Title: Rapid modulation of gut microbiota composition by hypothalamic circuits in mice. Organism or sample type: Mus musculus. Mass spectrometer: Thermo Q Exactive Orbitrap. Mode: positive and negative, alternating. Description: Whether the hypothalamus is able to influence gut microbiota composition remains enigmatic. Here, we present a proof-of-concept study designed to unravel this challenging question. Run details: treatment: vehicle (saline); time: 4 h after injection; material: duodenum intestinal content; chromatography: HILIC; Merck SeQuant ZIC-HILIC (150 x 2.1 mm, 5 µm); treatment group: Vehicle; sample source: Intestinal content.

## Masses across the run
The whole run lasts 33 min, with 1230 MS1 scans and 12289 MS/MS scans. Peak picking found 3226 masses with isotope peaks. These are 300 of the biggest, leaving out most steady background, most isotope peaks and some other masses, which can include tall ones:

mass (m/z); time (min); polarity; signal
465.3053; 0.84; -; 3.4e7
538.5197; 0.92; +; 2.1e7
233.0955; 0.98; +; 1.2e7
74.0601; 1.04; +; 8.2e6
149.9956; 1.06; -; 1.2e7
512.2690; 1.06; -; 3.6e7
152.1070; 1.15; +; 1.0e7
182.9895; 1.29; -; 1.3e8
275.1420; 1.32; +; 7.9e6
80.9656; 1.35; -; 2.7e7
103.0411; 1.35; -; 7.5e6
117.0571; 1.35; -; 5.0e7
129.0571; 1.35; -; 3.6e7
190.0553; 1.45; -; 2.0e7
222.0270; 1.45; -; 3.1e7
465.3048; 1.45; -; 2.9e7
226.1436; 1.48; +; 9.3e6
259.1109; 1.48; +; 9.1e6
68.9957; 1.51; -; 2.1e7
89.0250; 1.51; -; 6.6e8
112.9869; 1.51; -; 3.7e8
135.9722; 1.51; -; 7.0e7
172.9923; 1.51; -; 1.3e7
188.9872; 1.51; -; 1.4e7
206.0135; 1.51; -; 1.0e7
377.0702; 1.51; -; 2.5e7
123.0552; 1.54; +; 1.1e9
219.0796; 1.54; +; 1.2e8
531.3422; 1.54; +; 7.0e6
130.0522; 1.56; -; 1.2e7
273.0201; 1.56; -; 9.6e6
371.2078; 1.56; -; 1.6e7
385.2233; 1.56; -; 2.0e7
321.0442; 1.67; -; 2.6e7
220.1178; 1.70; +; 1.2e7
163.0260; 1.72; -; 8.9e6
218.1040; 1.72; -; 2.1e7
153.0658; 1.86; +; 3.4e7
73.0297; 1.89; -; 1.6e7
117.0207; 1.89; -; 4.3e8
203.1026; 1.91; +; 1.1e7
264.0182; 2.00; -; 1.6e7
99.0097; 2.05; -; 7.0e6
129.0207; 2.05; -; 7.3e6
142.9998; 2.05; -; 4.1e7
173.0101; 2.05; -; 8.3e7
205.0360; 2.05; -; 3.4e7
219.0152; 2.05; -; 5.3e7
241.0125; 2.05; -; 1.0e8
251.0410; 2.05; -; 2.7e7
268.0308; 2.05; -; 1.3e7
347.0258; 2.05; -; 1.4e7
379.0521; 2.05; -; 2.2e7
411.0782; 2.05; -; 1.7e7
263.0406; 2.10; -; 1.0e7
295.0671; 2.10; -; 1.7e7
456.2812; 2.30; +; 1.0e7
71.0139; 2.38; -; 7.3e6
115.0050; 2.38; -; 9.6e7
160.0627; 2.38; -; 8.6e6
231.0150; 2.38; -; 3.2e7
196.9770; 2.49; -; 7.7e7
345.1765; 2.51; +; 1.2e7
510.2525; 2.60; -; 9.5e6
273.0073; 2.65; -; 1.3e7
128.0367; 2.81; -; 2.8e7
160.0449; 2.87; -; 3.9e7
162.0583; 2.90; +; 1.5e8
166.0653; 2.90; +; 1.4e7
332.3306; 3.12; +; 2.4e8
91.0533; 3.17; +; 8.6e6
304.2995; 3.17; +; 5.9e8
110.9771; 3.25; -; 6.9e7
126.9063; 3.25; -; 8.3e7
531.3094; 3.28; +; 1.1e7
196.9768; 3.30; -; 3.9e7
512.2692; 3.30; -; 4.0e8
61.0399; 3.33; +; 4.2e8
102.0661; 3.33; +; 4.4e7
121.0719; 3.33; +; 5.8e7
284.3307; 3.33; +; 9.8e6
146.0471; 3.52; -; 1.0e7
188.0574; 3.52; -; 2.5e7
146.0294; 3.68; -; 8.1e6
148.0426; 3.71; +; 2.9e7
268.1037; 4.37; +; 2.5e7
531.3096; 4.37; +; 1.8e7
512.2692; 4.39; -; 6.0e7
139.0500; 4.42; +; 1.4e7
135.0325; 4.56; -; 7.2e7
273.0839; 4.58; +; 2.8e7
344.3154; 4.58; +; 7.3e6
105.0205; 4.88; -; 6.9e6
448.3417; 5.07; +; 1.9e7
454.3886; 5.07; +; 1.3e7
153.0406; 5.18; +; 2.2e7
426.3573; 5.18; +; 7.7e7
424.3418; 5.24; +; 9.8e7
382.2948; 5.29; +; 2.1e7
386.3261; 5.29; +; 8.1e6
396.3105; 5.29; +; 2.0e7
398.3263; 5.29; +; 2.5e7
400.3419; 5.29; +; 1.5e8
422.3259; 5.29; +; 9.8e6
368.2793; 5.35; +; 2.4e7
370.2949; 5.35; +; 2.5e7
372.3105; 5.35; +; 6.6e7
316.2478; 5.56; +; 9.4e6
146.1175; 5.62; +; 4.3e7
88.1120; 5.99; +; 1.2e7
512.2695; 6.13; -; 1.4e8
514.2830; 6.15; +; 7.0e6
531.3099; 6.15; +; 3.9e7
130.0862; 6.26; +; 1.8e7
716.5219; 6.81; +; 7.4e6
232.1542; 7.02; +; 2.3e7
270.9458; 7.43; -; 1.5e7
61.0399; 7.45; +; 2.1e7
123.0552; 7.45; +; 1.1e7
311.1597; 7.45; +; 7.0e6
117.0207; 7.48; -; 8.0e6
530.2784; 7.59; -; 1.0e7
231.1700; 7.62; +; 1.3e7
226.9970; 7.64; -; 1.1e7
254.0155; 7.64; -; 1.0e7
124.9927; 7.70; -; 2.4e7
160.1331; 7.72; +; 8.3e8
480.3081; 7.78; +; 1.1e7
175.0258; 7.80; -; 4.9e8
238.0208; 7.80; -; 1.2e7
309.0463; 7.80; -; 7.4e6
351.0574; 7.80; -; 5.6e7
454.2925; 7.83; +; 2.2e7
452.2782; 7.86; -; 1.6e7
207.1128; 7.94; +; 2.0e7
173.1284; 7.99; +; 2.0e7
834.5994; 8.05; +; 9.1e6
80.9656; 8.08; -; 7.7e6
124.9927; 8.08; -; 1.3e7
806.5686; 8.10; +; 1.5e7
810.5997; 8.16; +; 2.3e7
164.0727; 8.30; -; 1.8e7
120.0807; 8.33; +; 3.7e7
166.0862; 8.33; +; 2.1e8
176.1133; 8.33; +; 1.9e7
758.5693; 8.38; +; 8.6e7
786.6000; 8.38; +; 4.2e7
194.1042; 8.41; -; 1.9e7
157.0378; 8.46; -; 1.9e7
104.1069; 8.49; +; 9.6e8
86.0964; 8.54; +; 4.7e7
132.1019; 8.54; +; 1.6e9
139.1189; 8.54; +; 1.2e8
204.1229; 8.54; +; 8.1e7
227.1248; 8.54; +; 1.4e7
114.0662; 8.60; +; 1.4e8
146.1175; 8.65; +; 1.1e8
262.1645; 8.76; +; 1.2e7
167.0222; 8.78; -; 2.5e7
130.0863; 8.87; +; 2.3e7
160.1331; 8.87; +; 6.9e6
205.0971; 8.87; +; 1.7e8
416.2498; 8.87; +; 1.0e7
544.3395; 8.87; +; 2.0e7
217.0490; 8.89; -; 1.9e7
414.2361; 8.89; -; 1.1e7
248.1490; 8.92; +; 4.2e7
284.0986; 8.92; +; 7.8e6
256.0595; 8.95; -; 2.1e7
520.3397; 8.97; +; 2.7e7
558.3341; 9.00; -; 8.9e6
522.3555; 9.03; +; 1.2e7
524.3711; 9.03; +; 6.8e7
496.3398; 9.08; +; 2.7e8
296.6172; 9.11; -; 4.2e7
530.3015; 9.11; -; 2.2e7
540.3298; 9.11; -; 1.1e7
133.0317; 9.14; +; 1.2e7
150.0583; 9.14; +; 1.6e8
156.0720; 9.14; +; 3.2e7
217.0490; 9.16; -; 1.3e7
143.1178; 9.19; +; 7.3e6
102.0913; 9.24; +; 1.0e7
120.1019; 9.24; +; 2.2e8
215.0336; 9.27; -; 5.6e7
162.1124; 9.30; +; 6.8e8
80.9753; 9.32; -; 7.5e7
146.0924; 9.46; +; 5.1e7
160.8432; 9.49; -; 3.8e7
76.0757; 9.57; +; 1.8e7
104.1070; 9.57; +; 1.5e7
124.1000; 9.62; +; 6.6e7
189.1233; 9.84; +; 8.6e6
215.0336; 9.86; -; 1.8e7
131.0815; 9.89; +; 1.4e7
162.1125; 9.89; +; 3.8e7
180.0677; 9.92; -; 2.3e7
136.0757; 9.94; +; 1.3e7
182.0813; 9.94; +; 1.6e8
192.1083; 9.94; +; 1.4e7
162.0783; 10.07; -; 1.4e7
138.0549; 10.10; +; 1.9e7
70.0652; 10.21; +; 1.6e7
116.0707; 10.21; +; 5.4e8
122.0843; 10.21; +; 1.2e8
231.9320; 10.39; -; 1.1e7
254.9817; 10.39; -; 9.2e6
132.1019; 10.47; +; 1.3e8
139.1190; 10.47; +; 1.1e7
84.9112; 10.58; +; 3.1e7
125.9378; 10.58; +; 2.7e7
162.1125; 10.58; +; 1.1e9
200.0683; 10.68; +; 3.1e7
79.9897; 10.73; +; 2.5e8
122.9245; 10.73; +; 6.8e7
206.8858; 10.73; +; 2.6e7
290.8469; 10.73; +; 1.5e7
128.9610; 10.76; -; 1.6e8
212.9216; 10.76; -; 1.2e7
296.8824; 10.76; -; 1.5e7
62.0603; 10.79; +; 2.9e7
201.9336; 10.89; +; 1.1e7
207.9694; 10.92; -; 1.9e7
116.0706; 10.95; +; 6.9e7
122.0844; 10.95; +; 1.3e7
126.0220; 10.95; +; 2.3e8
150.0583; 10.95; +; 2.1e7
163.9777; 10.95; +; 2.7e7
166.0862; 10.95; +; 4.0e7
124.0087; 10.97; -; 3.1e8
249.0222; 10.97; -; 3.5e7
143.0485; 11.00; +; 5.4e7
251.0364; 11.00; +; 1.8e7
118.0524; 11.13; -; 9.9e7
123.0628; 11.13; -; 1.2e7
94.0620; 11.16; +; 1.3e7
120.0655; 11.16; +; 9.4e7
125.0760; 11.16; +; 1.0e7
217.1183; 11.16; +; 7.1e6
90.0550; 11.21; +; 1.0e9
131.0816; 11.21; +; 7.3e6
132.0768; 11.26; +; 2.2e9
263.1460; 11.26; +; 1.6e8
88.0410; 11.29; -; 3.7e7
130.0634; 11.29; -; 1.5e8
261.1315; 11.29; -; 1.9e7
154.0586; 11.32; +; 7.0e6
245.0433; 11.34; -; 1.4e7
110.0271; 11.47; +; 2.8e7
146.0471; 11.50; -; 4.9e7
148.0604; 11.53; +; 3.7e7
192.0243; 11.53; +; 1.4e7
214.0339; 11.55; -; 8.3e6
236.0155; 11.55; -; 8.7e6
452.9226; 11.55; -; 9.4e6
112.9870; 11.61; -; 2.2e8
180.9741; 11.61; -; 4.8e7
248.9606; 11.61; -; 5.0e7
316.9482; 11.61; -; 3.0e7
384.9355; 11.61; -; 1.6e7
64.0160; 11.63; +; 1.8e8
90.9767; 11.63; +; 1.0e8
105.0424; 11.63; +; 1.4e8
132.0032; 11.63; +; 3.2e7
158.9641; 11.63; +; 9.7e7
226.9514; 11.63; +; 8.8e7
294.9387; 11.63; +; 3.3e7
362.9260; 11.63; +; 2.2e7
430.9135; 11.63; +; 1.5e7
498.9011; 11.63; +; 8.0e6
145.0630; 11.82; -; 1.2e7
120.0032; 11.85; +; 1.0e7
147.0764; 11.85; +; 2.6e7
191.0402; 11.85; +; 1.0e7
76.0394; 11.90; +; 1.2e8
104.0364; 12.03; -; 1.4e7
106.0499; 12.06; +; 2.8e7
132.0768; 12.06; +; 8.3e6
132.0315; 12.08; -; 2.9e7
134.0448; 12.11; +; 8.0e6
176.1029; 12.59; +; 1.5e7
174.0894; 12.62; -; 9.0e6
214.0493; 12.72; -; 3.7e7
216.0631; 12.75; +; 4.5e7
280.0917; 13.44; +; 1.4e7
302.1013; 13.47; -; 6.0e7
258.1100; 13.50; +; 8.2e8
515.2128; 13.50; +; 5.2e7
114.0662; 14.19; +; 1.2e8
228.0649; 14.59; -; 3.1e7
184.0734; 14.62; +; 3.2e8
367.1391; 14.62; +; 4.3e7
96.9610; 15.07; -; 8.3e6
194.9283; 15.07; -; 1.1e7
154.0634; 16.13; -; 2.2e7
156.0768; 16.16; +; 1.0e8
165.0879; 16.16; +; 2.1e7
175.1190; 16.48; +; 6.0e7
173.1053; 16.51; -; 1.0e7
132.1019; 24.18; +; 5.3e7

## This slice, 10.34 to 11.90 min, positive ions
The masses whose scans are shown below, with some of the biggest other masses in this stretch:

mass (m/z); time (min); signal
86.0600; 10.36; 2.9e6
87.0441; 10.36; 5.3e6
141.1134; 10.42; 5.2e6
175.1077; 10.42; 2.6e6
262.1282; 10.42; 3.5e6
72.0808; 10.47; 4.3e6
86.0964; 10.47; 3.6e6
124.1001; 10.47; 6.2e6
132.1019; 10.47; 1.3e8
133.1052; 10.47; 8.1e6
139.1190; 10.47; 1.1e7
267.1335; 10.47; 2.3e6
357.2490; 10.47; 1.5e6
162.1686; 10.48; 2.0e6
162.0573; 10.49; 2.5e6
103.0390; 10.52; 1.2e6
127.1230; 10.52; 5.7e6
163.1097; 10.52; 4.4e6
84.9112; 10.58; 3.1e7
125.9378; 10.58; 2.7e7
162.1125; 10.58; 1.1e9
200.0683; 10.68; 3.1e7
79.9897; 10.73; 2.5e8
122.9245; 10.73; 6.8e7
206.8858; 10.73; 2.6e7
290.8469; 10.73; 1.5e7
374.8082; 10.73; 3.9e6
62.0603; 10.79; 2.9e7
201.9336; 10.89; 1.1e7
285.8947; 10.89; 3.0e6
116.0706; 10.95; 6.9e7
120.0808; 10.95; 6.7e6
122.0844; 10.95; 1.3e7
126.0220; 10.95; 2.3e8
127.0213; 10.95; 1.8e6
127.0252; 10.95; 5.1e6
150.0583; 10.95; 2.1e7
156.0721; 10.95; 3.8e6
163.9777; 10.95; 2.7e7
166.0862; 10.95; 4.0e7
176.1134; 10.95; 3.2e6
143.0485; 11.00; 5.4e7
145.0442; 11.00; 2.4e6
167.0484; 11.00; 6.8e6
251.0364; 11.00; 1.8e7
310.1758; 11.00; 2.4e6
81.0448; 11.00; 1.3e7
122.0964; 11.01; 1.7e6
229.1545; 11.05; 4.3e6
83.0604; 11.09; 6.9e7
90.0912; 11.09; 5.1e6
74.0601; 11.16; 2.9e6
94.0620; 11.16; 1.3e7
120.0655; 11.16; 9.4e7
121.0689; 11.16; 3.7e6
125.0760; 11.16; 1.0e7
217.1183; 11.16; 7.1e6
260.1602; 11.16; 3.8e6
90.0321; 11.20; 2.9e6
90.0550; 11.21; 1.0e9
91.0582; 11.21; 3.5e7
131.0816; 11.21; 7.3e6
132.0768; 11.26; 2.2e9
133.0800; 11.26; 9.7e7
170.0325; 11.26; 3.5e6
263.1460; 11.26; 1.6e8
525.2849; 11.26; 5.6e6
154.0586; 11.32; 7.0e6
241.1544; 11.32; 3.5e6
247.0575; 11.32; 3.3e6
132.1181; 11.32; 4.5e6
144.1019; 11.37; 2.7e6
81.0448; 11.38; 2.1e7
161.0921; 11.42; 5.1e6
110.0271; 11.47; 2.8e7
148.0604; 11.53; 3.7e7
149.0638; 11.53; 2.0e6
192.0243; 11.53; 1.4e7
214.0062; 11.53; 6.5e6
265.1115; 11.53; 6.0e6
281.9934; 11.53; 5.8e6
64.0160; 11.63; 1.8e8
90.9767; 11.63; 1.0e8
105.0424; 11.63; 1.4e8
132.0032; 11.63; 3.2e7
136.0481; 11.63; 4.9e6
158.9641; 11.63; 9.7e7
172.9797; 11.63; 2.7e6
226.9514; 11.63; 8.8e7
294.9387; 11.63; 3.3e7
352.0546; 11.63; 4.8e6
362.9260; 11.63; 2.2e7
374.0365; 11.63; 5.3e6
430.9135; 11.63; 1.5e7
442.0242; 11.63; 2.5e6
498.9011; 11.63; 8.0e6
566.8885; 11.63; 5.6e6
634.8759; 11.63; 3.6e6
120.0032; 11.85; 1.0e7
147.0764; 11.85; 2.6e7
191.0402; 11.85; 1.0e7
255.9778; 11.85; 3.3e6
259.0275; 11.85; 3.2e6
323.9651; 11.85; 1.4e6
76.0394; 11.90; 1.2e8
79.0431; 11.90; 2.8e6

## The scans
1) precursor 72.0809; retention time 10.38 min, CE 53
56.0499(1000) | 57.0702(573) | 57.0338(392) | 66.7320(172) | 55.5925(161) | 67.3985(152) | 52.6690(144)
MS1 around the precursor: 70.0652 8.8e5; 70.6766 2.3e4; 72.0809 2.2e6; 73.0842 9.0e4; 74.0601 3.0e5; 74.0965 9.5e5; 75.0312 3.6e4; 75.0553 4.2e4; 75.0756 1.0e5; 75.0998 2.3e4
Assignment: Likely formula C4H9N ([M+H]+, ion C4H10N+).

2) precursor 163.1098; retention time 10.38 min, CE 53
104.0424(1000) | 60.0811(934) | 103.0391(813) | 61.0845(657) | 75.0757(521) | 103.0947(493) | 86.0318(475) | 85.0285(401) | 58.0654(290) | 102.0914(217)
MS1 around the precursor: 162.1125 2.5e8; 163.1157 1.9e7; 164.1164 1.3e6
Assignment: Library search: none. No confident formula. By mass alone: 103.0391 C4H7O3+, 102.0914 C5H12NO+, 60.0811 C3H10N+, 58.0654 C3H8N+. The spectrum may be mixed.

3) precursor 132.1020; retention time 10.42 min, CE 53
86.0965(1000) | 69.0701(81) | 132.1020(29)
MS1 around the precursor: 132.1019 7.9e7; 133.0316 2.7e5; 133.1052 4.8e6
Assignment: Likely formula C6H13NO2 ([M+H]+, ion C6H14NO2+). (p = 0.77).
Ranked candidates for C6H13NO2 [M+H]+: Leucine, CC(C)CC(N)C(=O)O, p=27% | Isoleucine, CCC(C)C(N)C(=O)O, p=6% | none of these, p=67%
Assigned peaks: m/z 132.1020 precursor | m/z 86.0965 C5H12N+ loss of CH2O2 | m/z 69.0701 C5H9+ loss of CH5NO2

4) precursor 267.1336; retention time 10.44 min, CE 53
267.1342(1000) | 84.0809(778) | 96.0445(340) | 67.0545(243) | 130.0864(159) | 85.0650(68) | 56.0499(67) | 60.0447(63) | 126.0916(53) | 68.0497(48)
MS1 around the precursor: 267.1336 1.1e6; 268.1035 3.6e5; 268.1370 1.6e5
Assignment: Likely formula C13H18N2O4 ([M+H]+, ion C13H19N2O4+). (p = 0.71).
Ranked candidates for C13H18N2O4 [M+H]+: CC(=O)NC(CCCCn1ccc(=O)cc1)C(=O)O (in silico), p=12% | CC(=O)NC(CCCC[n+]1cccc(O)c1)C(=O)[O-] (in silico), p=3% | none of these, p=85%
Assigned peaks: m/z 267.1342 precursor | m/z 130.0864 C6H12NO2+ loss of C7H7NO2 | m/z 126.0916 C7H12NO+ loss of C6H7NO3 | m/z 96.0445 C5H6NO+ loss of C8H13NO3 | m/z 85.0650 C5H9O+ loss of C8H10N2O3 | m/z 84.0809 C5H10N+ loss of C8H9NO4 | m/z 68.0497 C4H6N+ loss of C9H13NO4 | m/z 67.0545 C5H7+ | m/z 60.0447 C2H6NO+ | m/z 56.0499 C3H6N+

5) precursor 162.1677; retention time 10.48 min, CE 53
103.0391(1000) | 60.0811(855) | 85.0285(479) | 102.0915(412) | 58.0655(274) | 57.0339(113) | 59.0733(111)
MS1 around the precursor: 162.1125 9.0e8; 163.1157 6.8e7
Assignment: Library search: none. No confident formula. The spectrum may be mixed.

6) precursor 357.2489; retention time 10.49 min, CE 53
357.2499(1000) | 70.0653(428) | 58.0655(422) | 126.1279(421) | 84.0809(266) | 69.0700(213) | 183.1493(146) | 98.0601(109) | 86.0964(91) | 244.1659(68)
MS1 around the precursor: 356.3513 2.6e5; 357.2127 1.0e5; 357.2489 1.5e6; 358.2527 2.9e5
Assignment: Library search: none. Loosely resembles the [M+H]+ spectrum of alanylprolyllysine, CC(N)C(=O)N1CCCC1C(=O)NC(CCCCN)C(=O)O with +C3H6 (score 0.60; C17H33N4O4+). Tentative formulas, best first: C17H33N4O4+, score 0.20. By mass alone: 126.1279 C8H16N+, 98.0601 C5H8NO+, 86.0964 C5H12N+, 84.0809 C5H10N+, 70.0653 C4H8N+, 69.0700 C5H9+, 58.0655 C3H8N+. Possible markers: 86.0964 (leucine or isoleucine immonium), 84.0809 (lysine or pipecolate immonium), 70.0653 (proline immonium).

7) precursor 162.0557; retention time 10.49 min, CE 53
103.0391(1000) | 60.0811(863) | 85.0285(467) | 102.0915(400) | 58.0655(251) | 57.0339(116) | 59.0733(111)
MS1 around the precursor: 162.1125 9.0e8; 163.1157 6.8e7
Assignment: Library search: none. No confident formula. The spectrum may be mixed.

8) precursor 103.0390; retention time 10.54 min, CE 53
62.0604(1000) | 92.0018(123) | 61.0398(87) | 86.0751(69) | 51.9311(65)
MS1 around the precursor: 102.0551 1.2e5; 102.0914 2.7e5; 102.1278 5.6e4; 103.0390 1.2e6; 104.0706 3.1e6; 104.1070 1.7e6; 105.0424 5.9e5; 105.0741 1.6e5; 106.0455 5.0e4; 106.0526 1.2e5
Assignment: The ion is C4H7O3+. A better scan would help confirm this. Some main peaks are unassigned, so the spectrum may be mixed.

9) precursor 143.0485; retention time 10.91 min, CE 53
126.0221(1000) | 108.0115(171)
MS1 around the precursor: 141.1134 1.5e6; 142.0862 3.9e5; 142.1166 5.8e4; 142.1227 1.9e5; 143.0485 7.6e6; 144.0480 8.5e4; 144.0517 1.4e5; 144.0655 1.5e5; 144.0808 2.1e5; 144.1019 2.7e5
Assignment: [M+NH4]+ of C2H7NO3S, probably Taurine, NCCS(=O)(=O)O. (p = 0.78).
Ranked candidates for C2H7NO3S [M+NH4]+: Taurine, NCCS(=O)(=O)O, p=78% | none of these, p=22%
Assigned peaks: m/z 126.0221 C2H8NO3S+ loss of NH3 | m/z 108.0115 C2H6NO2S+ loss of H2O + NH3

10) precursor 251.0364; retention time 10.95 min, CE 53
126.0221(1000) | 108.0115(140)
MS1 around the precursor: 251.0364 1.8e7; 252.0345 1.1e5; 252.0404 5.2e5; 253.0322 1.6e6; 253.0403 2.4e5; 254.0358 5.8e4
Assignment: Elutes with scan 9, and the two masses fit one molecule, C2H7NO3S, as [M+NH4]+ there and [2M+H]+ here. So this ion is probably C4H15N2O6S2+.
Assigned peaks: m/z 126.0221 C2H8NO3S+ loss of C2H7NO3S | m/z 108.0115 C2H6NO2S+

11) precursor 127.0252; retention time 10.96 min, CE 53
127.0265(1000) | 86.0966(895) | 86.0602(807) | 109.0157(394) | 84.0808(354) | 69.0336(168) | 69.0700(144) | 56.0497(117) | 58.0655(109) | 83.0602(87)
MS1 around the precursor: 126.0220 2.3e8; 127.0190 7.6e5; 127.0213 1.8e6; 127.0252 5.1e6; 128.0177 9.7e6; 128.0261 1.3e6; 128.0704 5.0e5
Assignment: The ion is C2H8NO3S+. What was isolated is the M+1 isotope of that ion.

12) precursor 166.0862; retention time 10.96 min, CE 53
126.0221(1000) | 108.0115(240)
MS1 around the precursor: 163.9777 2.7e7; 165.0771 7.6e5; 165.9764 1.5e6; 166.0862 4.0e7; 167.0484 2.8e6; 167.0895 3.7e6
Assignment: Tentative composition C9H12NO2+. Some main peaks are unassigned, so the spectrum may be mixed.

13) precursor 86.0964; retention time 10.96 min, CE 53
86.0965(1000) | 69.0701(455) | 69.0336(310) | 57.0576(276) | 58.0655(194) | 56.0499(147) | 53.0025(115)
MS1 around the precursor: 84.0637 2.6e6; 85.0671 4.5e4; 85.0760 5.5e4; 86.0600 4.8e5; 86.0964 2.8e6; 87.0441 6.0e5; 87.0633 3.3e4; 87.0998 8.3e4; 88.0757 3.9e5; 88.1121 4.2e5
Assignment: This mass peaks at the same time as that of scan 3, which has this ion among its fragments, so it may be a piece broken off in the ion source. From this scan alone: Likely formula C5H11N ([M+H]+, ion C5H12N+). (p = 0.80).
Ranked candidates for C5H11N [M+H]+: pentan-2-imine, CCCC(C)=N, p=11% | Piperidine, C1CCNCC1, p=10% | none of these, p=79%
Assigned peaks: m/z 86.0965 precursor | m/z 69.0701 C5H9+ loss of NH3 | m/z 58.0655 C3H8N+ loss of C2H4 | m/z 56.0499 C3H6N+ loss of C2H6

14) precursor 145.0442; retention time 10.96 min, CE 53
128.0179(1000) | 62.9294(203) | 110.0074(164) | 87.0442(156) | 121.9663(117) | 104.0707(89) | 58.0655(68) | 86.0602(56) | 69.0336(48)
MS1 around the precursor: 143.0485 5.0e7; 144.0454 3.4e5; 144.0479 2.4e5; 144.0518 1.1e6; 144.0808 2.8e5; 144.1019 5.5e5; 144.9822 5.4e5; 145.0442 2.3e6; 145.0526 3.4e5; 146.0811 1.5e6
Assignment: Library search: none. No confident formula. Neutral losses: NH3 to 128.0179, H2O + NH3 to 110.0074. By mass alone: 86.0602 C4H8NO+, 58.0655 C3H8N+.

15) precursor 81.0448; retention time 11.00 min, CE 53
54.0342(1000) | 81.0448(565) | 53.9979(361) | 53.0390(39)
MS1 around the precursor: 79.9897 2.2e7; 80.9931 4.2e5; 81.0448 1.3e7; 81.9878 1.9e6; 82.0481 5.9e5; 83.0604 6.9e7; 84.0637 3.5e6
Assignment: Likely formula C4H4N2 ([M+H]+, ion C4H5N2+). (p = 0.88).
Ranked candidates: Pyrimidine, c1cncnc1 as [M+H]+, p=34% | 1H-imidazol-5-ylmethanol, OCc1cnc[nH]1 as [M+H-H2O]+, p=7% | Pyrazine, c1cnccn1 as [M+H]+, p=3% | none of these, p=56%
Assigned peaks: m/z 81.0448 precursor | m/z 54.0342 C3H4N+ loss of HCN

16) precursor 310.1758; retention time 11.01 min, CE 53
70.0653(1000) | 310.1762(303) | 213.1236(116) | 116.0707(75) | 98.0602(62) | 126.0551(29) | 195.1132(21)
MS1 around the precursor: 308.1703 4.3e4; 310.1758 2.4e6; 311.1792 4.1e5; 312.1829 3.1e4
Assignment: [M+H]+ of C15H23N3O4; probably Pro-Pro-Pro, O=C(O)C1CCCN1C(=O)C1CCCN1C(=O)C1CCCN1 or a near isomer. (p = 0.79).
Assigned peaks: m/z 310.1762 precursor | m/z 213.1236 C10H17N2O3+ loss of C5H7NO | m/z 116.0707 C5H10NO2+ loss of C10H14N2O2 | m/z 98.0602 C5H8NO+ | m/z 70.0653 C4H8N+

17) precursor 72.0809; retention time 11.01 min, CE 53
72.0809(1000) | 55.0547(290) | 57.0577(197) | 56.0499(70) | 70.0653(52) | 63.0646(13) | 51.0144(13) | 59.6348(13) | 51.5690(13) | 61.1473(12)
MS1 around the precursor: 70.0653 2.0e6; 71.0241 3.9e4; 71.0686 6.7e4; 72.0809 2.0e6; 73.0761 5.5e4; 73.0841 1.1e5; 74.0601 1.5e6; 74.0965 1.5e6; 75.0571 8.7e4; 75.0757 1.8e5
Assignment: Likely formula C4H9N ([M+H]+, ion C4H10N+). (p = 0.88).
Ranked candidates: Pyrrolidine, C1CCNC1 as [M+H]+, p=42% | 1-amino-2-methylpropan-2-ol, CC(C)(O)CN as [M+H-H2O]+, p=5% | none of these, p=53%
Assigned peaks: m/z 72.0809 precursor | m/z 56.0499 C3H6N+ loss of CH4 | m/z 55.0547 C4H7+ loss of NH3

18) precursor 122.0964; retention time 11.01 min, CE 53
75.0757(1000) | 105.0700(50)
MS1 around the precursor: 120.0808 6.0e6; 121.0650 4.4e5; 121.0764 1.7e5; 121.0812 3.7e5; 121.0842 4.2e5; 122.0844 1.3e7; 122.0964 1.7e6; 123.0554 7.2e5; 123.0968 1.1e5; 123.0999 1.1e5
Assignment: The ion is C8H12N+. A better scan would help confirm this. Some main peaks are unassigned, so the spectrum may be mixed. The spectrum may be mixed.

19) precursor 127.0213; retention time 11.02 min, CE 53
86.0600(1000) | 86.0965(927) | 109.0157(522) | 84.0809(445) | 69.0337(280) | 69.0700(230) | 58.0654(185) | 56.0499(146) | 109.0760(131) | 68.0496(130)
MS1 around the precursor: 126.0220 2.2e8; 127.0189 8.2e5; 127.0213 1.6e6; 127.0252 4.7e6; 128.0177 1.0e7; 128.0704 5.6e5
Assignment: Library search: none. No confident formula. By mass alone: 69.0337 C4H5O+. The spectrum may be mixed.

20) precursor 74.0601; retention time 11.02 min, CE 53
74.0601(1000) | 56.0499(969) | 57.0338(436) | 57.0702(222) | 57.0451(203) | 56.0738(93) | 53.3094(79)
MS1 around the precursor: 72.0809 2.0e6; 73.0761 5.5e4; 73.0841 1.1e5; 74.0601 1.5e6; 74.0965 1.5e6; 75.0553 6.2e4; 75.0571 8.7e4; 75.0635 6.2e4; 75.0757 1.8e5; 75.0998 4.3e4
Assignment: Likely formula C3H7NO ([M+H]+, ion C3H8NO+). (p = 0.90) The spectrum may be mixed.
Ranked candidates for C3H7NO [M+H]+: Aminoacetone, CC(=O)CN, p=31% | none of these, p=69%
Assigned peaks: m/z 74.0601 precursor | m/z 57.0338 C3H5O+ loss of NH3 | m/z 56.0499 C3H6N+ loss of H2O

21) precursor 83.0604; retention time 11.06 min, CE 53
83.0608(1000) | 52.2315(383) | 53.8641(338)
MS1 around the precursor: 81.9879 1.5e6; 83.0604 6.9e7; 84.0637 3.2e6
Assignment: The ion is C4H7N2+. A better scan would help confirm this.

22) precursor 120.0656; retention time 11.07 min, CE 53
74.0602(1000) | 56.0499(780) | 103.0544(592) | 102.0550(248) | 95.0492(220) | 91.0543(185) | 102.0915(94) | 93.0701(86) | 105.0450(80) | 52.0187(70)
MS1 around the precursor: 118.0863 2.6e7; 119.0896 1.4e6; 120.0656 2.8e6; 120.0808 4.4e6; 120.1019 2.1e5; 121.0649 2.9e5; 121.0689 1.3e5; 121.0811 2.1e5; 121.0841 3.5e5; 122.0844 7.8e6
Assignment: [M+H]+ of C4H9NO3; best candidate, uncertain: threonine, CC(O)C(N)C(=O)O. (p = 0.58) Class: Carboxylic acids and derivatives. The spectrum may be mixed.
Ranked candidates for C4H9NO3 [M+H]+: threonine, CC(O)C(N)C(=O)O, p=58% | O=C(O)CNCCO, p=7% | none of these, p=35%
Assigned peaks: m/z 102.0550 C4H8NO2+ loss of H2O | m/z 74.0602 C3H8NO+ loss of CH2O2 | m/z 56.0499 C3H6N+ loss of CH2O2 + H2O | m/z 52.0187 C3H2N+

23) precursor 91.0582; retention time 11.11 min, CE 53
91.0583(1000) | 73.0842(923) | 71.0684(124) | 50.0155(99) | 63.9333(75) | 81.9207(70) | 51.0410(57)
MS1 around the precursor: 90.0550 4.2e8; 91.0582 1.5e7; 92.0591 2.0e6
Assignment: Tentative composition C3H8NO2+. What was isolated is the M+1 isotope of that ion.

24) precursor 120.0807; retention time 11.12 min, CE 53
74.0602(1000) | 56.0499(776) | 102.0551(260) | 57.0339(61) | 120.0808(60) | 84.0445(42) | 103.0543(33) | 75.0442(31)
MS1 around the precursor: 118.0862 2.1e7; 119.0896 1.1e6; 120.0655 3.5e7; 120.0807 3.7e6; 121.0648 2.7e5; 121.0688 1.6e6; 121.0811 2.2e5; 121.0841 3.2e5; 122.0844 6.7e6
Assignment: The ion is C8H10N+. Some main peaks are unassigned, so the spectrum may be mixed. The spectrum may be mixed.

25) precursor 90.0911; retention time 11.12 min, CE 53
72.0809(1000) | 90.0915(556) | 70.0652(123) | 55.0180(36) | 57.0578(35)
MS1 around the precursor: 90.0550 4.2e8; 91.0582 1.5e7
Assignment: [M+H]+ of C4H11NO, probably Dimethylethanolamine, CN(C)CCO. (p = 0.77) The spectrum may be mixed.
Ranked candidates for C4H11NO [M+H]+: Dimethylethanolamine, CN(C)CCO, p=77% | none of these, p=23%
Assigned peaks: m/z 90.0915 precursor | m/z 72.0809 C4H10N+ loss of H2O

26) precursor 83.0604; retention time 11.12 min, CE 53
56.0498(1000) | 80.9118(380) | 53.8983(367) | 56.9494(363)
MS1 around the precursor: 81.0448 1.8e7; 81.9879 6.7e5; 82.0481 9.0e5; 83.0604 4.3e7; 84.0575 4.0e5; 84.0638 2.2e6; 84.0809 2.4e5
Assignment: Likely formula C4H6N2 ([M+H]+, ion C4H7N2+). Some main peaks are unassigned, so the spectrum may be mixed.

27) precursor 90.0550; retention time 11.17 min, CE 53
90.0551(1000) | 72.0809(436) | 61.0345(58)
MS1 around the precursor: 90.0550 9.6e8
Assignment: The ion is C3H8NO2+. A better scan would help confirm this.

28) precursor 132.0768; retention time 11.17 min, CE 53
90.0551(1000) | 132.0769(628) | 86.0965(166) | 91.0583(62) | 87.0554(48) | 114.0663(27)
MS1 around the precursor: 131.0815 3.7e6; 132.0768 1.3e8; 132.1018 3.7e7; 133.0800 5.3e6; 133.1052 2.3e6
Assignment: C4H9N3O2, seen as [M+H]+. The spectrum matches Creatine, CN(CC(=O)O)C(=N)N (MSI level 2). Stereochemistry is not determined.
Assigned peaks: m/z 132.0769 precursor | m/z 114.0663 C4H8N3O+ loss of H2O | m/z 90.0551 C3H8NO2+ loss of CH2N2 | m/z 87.0554 C3H7N2O+ loss of CH3NO

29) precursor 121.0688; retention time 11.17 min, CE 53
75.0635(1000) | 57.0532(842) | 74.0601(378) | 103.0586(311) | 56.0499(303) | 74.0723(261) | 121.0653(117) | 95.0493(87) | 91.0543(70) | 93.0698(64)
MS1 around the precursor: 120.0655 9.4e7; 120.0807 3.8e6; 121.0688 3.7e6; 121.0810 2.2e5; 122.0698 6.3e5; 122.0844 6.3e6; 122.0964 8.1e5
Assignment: The ion is C4H10NO3+. What was isolated is the M+1 isotope of that ion.

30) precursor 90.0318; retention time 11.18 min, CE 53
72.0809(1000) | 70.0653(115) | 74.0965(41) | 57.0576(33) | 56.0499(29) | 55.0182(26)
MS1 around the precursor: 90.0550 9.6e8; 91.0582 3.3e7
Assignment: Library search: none. No confident formula. The spectrum may be mixed.

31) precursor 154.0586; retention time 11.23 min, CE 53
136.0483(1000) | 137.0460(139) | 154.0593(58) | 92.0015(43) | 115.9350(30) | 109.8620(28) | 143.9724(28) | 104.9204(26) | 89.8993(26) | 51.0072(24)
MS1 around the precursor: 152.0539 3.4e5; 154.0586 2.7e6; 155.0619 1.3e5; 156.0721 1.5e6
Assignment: Elutes with scan 28, and the two masses fit one molecule, C4H9N3O2, as [M+H]+ there and [M+Na]+ here. So this ion is probably C4H9N3NaO2+.
Ranked candidates for C4H9N3O2 [M+Na]+: Creatine, CN(CC(=O)O)C(=N)N, p=20% | 2-carbamimidamidopropanoic acid, CC(NC(=N)N)C(=O)O, p=4% | none of these, p=76%
Assigned peaks: m/z 154.0593 precursor | m/z 136.0483 C4H7N3NaO+ loss of H2O

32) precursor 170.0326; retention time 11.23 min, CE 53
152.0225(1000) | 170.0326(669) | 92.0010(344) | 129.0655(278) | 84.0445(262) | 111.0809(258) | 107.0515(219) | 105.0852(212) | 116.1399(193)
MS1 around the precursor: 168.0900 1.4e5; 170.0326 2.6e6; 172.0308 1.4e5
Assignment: Comes out with scan 28, and together they fit one molecule, C4H9N3O2, as [M+H]+ there and [M+K]+ here. That would make the ion C4H9KN3O2+.

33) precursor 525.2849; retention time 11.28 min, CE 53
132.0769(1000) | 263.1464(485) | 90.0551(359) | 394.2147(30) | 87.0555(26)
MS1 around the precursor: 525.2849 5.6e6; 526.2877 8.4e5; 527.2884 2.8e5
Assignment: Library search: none. No confident formula. By mass alone: 90.0551 C3H8NO2+.

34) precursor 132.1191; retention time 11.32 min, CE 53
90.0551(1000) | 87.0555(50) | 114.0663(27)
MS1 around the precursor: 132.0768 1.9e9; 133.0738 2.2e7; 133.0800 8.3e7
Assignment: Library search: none. No confident formula. The spectrum may be mixed.

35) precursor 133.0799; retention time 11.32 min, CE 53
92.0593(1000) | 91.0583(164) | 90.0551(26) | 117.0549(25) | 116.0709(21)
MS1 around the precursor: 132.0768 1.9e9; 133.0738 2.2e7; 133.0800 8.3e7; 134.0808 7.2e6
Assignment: The ion is C4H10N3O2+. What was isolated is the M+1 isotope of that ion.

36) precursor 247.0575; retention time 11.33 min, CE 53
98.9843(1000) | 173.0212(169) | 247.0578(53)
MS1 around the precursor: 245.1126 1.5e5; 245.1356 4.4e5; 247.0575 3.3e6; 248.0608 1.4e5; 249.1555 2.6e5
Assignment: [M+H]+ of C6H15O8P, probably glycero-3-phospho-(1'-glycerol), O=P(O)(OCC(O)CO)OCC(O)CO. (p = 0.72).
Ranked candidates for C6H15O8P [M+H]+: glycero-3-phospho-(1'-glycerol), O=P(O)(OCC(O)CO)OCC(O)CO, p=72% | O=P(O)(OCC(O)CO)OC(CO)CO, p=4% | none of these, p=24%
Assigned peaks: m/z 247.0578 precursor | m/z 173.0212 C3H10O6P+ loss of C3H6O2 | m/z 98.9843 H4O4P+ loss of C6H12O4

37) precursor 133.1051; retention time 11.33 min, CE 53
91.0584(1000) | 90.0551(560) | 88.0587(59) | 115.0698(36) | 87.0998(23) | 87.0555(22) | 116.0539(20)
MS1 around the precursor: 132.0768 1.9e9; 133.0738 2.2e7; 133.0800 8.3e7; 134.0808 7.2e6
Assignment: The ion is C6H14NO2+. What was isolated is the M+1 isotope of that ion. The spectrum may be mixed.

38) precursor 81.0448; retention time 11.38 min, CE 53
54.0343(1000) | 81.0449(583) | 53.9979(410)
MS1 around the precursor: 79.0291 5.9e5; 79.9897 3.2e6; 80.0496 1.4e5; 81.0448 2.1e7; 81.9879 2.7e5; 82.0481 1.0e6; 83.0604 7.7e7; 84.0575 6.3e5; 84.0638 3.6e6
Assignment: Likely formula C4H4N2 ([M+H]+, ion C4H5N2+). (p = 0.87).
Ranked candidates: Pyrimidine, c1cncnc1 as [M+H]+, p=34% | 1H-imidazol-5-ylmethanol, OCc1cnc[nH]1 as [M+H-H2O]+, p=7% | Pyrazine, c1cnccn1 as [M+H]+, p=3% | none of these, p=56%
Assigned peaks: m/z 81.0449 precursor | m/z 54.0343 C3H4N+ loss of HCN

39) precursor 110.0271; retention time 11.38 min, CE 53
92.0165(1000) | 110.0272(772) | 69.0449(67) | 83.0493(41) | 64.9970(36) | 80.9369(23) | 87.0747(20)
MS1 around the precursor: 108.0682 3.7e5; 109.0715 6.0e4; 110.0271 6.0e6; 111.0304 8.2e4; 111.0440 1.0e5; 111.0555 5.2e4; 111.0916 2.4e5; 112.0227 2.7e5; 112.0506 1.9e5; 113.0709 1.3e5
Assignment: [M+H]+ of C2H7NO2S, probably Hypotaurine, NCCS(=O)O. (p = 0.73).
Ranked candidates for C2H7NO2S [M+H]+: Hypotaurine, NCCS(=O)O, p=73% | CN(C)[SH](=O)=O, p=5% | none of these, p=22%
Assigned peaks: m/z 110.0272 precursor | m/z 92.0165 C2H6NOS+ loss of H2O

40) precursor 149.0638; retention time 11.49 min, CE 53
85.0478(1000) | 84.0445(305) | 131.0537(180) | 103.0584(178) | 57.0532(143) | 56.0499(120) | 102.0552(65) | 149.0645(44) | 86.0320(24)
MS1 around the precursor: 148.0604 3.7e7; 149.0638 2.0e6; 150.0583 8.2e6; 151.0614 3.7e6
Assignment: The ion is C5H10NO4+. What was isolated is the M+1 isotope of that ion.

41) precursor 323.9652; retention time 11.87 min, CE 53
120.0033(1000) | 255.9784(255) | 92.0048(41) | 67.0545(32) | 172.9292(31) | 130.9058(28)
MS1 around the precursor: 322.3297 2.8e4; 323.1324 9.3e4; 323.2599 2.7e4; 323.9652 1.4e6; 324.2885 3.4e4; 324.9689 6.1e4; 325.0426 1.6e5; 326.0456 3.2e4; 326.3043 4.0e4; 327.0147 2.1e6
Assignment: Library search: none. Tentative formulas, best first: C8H6NO11S+, score 0.13.

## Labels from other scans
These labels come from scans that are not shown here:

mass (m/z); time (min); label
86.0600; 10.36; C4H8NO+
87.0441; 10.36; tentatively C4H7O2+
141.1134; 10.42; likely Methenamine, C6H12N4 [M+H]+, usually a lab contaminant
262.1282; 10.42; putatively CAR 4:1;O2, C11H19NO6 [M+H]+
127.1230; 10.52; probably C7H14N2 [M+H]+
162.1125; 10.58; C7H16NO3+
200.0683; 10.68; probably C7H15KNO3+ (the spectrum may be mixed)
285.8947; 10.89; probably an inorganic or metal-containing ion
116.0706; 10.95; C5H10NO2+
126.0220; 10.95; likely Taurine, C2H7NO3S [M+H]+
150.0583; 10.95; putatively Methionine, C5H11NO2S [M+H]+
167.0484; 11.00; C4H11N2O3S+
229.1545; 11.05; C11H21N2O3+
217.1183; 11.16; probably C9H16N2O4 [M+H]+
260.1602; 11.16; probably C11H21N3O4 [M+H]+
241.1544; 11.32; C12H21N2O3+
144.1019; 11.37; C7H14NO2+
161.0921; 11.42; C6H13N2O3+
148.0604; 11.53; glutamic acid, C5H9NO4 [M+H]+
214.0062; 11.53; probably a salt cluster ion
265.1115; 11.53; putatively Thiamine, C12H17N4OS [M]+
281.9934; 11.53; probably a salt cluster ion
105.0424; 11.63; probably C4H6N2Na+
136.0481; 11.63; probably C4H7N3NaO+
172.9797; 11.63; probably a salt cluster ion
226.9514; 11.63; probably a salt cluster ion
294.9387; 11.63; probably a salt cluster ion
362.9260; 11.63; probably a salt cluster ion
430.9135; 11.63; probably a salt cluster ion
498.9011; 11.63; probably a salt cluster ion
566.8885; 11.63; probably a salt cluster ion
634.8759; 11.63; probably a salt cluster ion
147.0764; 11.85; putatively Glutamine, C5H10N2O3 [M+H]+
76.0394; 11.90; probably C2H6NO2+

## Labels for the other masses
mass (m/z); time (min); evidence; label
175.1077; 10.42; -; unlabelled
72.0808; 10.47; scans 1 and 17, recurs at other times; probably C4H9N [M+H]+ (perhaps background, or a peak's tail)
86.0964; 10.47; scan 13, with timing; C5H12N+, probably an in-source fragment of the molecule that gives 132.1019 (C6H13NO2)
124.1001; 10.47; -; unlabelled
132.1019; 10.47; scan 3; probably C6H13NO2 [M+H]+
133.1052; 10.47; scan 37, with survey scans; probably an isotope peak of 132.1019
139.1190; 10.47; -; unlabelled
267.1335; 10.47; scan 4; probably C13H18N2O4 [M+H]+
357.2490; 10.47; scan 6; unlabelled
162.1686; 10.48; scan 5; unlabelled
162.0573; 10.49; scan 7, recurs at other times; unlabelled (perhaps background, or a peak's tail)
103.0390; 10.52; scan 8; probably C4H7O3+ (the spectrum may be mixed)
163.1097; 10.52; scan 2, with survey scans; probably an isotope peak of 162.1125
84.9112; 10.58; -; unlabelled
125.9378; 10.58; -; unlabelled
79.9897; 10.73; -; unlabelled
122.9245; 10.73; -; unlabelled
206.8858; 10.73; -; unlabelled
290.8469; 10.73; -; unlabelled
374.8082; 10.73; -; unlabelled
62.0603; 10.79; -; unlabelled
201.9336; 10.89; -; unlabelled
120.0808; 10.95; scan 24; probably C8H10N+ (the spectrum may be mixed)
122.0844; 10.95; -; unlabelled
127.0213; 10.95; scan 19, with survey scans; probably an isotope peak of 126.0220
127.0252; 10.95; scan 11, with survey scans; probably an isotope peak of 126.0220
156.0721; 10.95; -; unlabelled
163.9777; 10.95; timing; probably [M+K]+ of the molecule that gives 126.0220 (likely Taurine)
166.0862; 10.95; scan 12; tentatively C9H12NO2+ (the spectrum may be mixed)
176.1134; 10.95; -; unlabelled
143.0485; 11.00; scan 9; likely Taurine, C2H7NO3S [M+NH4]+
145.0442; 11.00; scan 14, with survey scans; probably an isotope peak of 143.0485
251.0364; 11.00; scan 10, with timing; probably [2M+H]+ of the molecule that gives 143.0485 (likely Taurine)
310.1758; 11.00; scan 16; likely Pro-Pro-Pro or an isomer, C15H23N3O4 [M+H]+
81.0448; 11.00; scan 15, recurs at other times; probably C4H4N2 [M+H]+ (perhaps background, or a peak's tail)
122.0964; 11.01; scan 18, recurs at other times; probably C8H12N+ (the spectrum may be mixed) (perhaps background, or a peak's tail)
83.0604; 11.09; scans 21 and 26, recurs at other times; probably C4H6N2 [M+H]+ (the spectrum may be mixed) (perhaps background, or a peak's tail)
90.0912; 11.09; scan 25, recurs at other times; likely Dimethylethanolamine, C4H11NO [M+H]+ (the spectrum may be mixed) (perhaps background, or a peak's tail)
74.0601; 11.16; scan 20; probably C3H7NO [M+H]+ (the spectrum may be mixed)
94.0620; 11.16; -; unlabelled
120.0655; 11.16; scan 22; tentatively threonine, C4H9NO3 [M+H]+ (the spectrum may be mixed)
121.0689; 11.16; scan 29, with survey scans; probably an isotope peak of 120.0655
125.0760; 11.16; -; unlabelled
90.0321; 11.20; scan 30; unlabelled
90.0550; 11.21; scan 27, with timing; C3H8NO2+, probably an in-source fragment of the molecule that gives 132.0768 (putatively Creatine)
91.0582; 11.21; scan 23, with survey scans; probably an isotope peak of 90.0550
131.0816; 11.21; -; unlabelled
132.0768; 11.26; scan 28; putatively Creatine, C4H9N3O2 [M+H]+
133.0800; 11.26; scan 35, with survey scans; probably an isotope peak of 132.0768
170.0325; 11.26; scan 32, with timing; probably [M+K]+ of the molecule that gives 132.0768 (putatively Creatine)
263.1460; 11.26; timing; probably [2M+H]+ of the molecule that gives 132.0768 (putatively Creatine)
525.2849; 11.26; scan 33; unlabelled
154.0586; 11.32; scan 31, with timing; probably [M+Na]+ of the molecule that gives 132.0768 (putatively Creatine)
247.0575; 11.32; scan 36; likely glycero-3-phospho-(1'-glycerol), C6H15O8P [M+H]+
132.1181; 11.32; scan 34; unlabelled
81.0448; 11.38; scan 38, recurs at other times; probably C4H4N2 [M+H]+ (perhaps background, or a peak's tail)
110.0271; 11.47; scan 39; likely Hypotaurine, C2H7NO2S [M+H]+
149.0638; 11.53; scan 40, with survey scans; probably an isotope peak of 148.0604
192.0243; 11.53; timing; probably [M+2Na-H]+ of the molecule that gives 148.0604 (glutamic acid)
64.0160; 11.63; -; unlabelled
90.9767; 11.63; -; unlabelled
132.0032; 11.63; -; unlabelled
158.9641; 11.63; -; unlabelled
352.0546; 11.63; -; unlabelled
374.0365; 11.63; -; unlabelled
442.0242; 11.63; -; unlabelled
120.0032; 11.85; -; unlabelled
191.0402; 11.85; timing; probably [M+2Na-H]+ of the molecule that gives 147.0764 (putatively Glutamine)
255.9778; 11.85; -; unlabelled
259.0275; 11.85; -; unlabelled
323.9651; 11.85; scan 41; unlabelled
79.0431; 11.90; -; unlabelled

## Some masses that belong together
- At 10.47 min, 2 masses probably come from one molecule, C6H13NO2: 132.1019 [M+H]+ and 86.0964 fragment.
- At 10.95 min, 2 masses probably come from one molecule, likely Taurine (C2H7NO3S): 126.0220 [M+H]+ and 163.9777 [M+K]+.
- At 11.00 min, 2 masses probably come from one molecule, likely Taurine (C2H7NO3S): 143.0485 [M+NH4]+ and 251.0364 [2M+H]+.
- At 11.26 min, 5 masses probably come from one molecule, putatively Creatine (C4H9N3O2): 132.0768 [M+H]+, 154.0586 [M+Na]+, 170.0325 [M+K]+, 263.1460 [2M+H]+ and 90.0550 fragment.
- At 11.53 min, 2 masses probably come from one molecule, glutamic acid (C5H9NO4): 148.0604 [M+H]+ and 192.0243 [M+2Na-H]+.
- At 11.85 min, 2 masses probably come from one molecule, putatively Glutamine (C5H10N2O3): 147.0764 [M+H]+ and 191.0402 [M+2Na-H]+.